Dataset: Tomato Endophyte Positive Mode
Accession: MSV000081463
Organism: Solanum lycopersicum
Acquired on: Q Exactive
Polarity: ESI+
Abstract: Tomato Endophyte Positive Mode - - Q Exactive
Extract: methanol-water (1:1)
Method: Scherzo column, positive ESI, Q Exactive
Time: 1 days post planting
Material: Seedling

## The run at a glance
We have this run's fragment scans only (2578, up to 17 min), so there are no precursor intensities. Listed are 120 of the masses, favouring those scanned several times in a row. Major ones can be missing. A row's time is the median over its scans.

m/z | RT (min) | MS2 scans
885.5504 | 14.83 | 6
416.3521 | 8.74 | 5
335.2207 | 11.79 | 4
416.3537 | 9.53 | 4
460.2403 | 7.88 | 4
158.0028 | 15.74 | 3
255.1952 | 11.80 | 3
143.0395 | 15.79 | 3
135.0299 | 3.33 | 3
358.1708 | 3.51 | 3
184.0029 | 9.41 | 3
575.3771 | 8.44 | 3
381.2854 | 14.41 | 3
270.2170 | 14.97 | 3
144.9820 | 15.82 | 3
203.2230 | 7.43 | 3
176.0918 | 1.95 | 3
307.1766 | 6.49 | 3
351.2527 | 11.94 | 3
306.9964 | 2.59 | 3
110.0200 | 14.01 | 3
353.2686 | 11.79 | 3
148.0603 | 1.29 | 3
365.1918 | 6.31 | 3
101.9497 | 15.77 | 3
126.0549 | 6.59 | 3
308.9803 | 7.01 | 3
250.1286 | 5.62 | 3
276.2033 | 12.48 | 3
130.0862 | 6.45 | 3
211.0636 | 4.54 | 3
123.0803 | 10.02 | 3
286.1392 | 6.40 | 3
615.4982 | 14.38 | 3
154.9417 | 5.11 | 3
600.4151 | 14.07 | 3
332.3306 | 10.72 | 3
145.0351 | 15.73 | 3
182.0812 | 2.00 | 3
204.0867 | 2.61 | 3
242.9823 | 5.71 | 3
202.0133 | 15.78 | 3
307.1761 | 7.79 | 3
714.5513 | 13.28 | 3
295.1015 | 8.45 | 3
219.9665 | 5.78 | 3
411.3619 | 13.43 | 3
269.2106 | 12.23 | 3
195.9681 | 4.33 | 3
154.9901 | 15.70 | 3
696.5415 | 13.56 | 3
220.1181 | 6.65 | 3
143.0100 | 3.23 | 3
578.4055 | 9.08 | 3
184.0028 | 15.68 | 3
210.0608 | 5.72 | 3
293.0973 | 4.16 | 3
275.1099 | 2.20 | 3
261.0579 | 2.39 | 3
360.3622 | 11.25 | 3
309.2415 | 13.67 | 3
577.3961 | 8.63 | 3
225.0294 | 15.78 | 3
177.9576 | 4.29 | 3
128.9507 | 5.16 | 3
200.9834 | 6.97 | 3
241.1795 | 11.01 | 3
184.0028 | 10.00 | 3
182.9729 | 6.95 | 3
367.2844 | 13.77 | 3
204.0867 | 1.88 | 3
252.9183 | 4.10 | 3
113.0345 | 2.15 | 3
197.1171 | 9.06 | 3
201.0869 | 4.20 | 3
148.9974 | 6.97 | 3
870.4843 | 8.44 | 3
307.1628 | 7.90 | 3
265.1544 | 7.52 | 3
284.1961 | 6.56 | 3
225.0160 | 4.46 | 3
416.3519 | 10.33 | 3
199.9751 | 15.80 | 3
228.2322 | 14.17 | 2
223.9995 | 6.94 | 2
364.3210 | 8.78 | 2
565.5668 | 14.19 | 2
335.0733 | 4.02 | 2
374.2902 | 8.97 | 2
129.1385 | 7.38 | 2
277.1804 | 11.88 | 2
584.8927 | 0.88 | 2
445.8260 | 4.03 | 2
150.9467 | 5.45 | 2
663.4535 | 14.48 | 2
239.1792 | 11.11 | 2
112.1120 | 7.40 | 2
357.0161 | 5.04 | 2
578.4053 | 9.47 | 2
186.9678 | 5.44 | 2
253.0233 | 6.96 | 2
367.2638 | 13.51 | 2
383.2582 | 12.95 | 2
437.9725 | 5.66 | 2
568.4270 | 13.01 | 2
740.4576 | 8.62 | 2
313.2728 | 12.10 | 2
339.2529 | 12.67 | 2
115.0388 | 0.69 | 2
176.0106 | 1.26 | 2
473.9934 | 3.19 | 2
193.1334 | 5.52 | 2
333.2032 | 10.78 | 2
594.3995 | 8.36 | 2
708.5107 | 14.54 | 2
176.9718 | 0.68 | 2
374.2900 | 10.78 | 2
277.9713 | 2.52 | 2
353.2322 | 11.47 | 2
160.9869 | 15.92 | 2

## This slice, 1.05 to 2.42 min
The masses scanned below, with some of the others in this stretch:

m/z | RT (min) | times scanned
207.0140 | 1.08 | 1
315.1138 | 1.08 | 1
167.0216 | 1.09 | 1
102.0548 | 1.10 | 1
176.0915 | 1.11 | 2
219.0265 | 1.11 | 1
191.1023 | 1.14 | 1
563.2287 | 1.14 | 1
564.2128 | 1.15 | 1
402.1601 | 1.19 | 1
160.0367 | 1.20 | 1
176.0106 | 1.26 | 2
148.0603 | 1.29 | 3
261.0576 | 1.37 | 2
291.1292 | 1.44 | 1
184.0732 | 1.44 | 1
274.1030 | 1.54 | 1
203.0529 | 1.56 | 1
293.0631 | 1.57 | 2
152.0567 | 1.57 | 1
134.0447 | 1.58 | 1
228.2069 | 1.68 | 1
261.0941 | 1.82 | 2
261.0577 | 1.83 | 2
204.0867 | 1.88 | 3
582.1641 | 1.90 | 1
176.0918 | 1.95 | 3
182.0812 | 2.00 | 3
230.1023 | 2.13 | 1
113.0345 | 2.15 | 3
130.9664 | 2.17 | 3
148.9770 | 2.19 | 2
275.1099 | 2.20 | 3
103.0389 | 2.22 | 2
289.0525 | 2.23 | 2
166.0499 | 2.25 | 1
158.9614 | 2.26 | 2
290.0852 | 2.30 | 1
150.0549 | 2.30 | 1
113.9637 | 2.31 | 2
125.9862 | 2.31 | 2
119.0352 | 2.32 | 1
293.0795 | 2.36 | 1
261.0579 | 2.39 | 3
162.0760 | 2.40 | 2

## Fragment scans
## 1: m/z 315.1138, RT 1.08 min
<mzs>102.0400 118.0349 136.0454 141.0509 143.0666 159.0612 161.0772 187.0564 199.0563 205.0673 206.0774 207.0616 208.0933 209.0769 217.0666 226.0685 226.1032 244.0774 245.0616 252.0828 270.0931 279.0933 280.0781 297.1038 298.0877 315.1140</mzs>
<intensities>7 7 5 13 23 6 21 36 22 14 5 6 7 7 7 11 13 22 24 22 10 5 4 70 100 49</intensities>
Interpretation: C14H17F2N2O4+ fits the precursor's mass; [M+H]+ of C14H16F2N2O4. Structure not assigned.
Peak assignments:
- 315.1140 precursor
- 298.0877 C14H14F2NO4+
- 297.1038 C14H15F2N2O3+
- 280.0781 C14H12F2NO3+
- 279.0933 C14H13F2N2O2+
- 270.0931 C13H14F2NO3+
- 252.0828 C13H12F2NO2+
- 245.0616 C11H11F2O4+
- 226.1032 C12H14F2NO+
- 226.0685 C11H10F2NO2+
- 209.0769 C12H11F2O+
- 208.0933 C12H12F2N+
- 207.0616 C12H9F2O+
- 206.0774 C12H10F2N+
- 205.0673 C9H11F2O3+
- 187.0564 C9H9F2O2+
- 161.0772 C8H11F2O+
- 143.0666 C8H9F2+
- 141.0509 C8H7F2+

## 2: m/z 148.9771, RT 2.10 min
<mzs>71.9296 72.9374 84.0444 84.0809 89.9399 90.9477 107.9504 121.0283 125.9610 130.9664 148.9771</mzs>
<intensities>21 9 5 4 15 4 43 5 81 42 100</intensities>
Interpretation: Reads as iron adduct ion (FeC2H7NO3+). (p = 0.97)

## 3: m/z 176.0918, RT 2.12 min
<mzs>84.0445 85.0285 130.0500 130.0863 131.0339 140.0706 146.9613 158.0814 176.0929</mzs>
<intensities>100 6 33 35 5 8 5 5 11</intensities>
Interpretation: Tentatively Poly(gamma-ethyl L-glutamate), CCOC(=O)CCC(N)C(=O)O (C7H13NO4, [M+H]+). (p = 0.63). Class: Carboxylic acids and derivatives.
Possible structures for C7H13NO4 [M+H]+ (probability):
- 0.63 Poly(gamma-ethyl L-glutamate), CCOC(=O)CCC(N)C(=O)O
- 0.37 not listed
Peak assignments:
- 176.0929 precursor
- 158.0814 C7H12NO3+
- 140.0706 C7H10NO2+
- 131.0339 C5H7O4+
- 130.0863 C6H12NO2+
- 130.0500 C5H8NO3+
- 85.0285 C4H5O2+
- 84.0445 C4H6NO+

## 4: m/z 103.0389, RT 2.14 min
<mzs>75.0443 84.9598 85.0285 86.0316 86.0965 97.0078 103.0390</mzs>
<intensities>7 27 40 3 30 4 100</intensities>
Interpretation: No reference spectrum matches. Formula: undetermined. Neutral losses: H2O to 85.0285, CO to 75.0443. Low-mass fragments fit 85.0285 C4H5O2+, 75.0443 C3H7O2+.

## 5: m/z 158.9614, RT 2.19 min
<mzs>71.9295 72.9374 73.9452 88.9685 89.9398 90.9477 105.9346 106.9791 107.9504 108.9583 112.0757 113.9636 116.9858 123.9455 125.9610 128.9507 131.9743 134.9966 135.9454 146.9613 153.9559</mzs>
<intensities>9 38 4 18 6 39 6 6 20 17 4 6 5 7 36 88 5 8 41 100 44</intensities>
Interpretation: Reads as salt cluster ion. (p = 0.80)

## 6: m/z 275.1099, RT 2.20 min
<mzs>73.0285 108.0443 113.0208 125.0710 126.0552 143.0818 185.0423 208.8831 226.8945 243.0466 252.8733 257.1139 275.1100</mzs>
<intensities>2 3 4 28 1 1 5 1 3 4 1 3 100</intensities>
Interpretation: Ion formula C10H20NaO7+; adduct and structure open. This scan alone may not settle the call.

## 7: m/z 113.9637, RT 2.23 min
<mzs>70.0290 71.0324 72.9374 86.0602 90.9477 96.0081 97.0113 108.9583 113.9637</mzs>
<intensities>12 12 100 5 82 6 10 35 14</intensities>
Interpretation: Reads as iron adduct ion (FeC2H4NO+). (p = 0.97)

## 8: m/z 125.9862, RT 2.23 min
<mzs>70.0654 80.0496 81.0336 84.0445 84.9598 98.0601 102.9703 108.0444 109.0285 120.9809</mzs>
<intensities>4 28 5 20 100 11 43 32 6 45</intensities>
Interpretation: Reads as calcium adduct ion (CaC3H4NO2+). (p = 0.65)

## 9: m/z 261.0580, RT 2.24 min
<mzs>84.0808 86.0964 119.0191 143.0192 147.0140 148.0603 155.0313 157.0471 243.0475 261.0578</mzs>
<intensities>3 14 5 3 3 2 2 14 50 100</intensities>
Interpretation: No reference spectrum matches. Formula: undetermined. Neutral losses: H2O to 243.0475.

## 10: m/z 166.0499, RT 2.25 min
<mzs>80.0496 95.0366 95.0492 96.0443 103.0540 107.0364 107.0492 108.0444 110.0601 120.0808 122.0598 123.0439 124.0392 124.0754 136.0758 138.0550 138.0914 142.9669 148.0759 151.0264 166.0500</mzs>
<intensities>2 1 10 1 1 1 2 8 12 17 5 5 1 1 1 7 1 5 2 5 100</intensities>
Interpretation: C8H8NO3+; most likely C8H7NO3 as [M+H]+. No structure assigned. (p = 0.88).
Possible structures for C8H7NO3 [M+H]+ (probability):
- 0.46 Coixol, COc1ccc2nc(O)oc2c1
- 0.11 5-methoxy-3H-1,3-benzoxazol-2-one, COc1ccc2oc(=O)[nH]c2c1
- 0.43 not listed
Peak assignments:
- 166.0500 precursor
- 151.0264 C7H5NO3+•
- 138.0550 C7H8NO2+
- 124.0392 C6H6NO2+
- 123.0439 C7H7O2+
- 122.0598 C7H8NO+
- 110.0601 C6H8NO+
- 108.0444 C6H6NO+
- 107.0492 C7H7O+
- 96.0443 C5H6NO+
- 95.0492 C6H7O+
- 80.0496 C5H6N+

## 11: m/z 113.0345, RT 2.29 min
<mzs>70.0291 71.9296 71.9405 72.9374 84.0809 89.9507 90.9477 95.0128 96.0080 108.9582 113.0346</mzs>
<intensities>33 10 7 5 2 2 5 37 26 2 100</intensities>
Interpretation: Ion formula C4H5N2O2+; adduct and structure open.

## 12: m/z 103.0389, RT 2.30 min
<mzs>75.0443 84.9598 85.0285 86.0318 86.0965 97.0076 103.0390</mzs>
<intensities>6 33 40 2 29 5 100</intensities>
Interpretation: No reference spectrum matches. Formula: undetermined. Neutral losses: H2O to 85.0285, CO to 75.0443. Low-mass fragments fit 85.0285 C4H5O2+, 75.0443 C3H7O2+.

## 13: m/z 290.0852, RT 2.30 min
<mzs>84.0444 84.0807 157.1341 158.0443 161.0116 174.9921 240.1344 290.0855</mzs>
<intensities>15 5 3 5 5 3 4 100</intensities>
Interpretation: Tentative composition C10H13N5NaO4+. Another ion of the same compound would help confirm this. (p = 0.67).
Peak assignments:
- 290.0855 precursor
- 84.0807 C5H10N+
- 84.0444 C4H6NO+

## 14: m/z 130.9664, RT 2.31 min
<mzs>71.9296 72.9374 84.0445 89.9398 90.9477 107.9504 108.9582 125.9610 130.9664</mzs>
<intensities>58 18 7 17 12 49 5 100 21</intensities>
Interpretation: Reads as inorganic or metal-containing ion. (p = 0.80)

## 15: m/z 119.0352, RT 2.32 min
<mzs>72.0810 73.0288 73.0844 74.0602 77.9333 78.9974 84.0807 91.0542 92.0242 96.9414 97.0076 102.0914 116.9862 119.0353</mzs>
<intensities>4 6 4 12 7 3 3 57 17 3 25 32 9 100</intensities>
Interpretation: Ion formula C5H3N4+; adduct and structure open. This scan alone may not settle the call.

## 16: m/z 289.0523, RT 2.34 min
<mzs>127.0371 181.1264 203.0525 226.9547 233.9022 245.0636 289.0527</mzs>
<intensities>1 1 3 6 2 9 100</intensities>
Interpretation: Tentative composition C9H14NaO9+. (p = 0.52).
Possible structures for C9H14O9 [M+Na]+ (probability):
- 0.11 O=C(O)C(CC1OC(O)C(O)C(O)C1O)C(=O)O
- 0.03 O=C(O)CC(=O)OCC1OC(O)C(O)C(O)C1O
- 0.86 not listed
Peak assignments:
- 289.0527 precursor
- 245.0636 C8H14NaO7+
- 203.0525 C6H12NaO6+
- 127.0371 C4H8NaO3+

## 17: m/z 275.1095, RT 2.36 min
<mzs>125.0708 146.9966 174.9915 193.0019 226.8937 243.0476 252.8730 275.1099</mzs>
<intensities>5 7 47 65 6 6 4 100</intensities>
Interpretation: Ion formula C10H20NaO7+; adduct and structure open. This scan alone may not settle the call.

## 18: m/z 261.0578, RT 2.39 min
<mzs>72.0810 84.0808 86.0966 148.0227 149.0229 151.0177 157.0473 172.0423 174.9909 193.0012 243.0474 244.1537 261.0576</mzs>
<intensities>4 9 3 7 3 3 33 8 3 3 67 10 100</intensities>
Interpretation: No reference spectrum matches. Formula: undetermined. Neutral losses: H2O to 243.0474.

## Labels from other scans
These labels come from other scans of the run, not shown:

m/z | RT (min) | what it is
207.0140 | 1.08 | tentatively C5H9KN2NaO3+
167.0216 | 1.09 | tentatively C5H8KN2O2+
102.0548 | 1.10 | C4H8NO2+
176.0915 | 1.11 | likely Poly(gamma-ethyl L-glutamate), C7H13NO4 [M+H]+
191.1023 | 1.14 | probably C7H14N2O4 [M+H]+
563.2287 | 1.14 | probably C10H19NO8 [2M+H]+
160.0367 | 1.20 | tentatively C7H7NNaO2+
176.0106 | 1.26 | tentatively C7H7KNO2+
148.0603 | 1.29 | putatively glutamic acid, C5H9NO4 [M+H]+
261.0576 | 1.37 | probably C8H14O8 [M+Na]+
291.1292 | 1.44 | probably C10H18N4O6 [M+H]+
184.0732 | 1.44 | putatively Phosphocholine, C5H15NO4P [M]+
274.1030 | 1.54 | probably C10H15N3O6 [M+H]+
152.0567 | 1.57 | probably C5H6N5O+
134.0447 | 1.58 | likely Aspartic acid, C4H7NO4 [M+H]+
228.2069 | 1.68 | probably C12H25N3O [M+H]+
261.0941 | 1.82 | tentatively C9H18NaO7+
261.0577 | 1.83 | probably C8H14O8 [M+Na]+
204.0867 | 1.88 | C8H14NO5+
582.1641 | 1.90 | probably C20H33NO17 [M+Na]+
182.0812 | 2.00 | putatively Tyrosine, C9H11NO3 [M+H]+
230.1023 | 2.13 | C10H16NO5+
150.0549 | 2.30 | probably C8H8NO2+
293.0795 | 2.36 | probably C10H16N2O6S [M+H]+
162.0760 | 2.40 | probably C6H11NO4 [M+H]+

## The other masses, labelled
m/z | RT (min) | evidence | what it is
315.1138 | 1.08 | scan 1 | probably C14H16F2N2O4 [M+H]+
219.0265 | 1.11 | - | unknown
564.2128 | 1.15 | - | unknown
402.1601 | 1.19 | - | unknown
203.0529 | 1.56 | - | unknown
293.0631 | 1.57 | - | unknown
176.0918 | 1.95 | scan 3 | tentatively Poly(gamma-ethyl L-glutamate), C7H13NO4 [M+H]+
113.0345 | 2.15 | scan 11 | probably C4H5N2O2+
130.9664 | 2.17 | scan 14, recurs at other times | probably an inorganic or metal-containing ion (perhaps background, or a peak's tail)
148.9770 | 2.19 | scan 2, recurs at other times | probably an iron adduct ion (perhaps background, or a peak's tail)
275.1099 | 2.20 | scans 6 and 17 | probably C10H20NaO7+
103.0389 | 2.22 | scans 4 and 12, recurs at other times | unknown (perhaps background, or a peak's tail)
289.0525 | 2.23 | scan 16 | tentatively C9H14NaO9+
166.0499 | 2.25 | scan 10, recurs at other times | probably C8H7NO3 [M+H]+ (perhaps background, or a peak's tail)
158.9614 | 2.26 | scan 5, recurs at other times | probably a salt cluster ion (perhaps background, or a peak's tail)
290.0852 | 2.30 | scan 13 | tentatively C10H13N5NaO4+
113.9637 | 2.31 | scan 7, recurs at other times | probably an iron adduct ion (perhaps background, or a peak's tail)
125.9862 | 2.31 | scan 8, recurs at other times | probably a calcium adduct ion (perhaps background, or a peak's tail)
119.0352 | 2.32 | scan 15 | probably C5H3N4+
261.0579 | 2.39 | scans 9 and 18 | unknown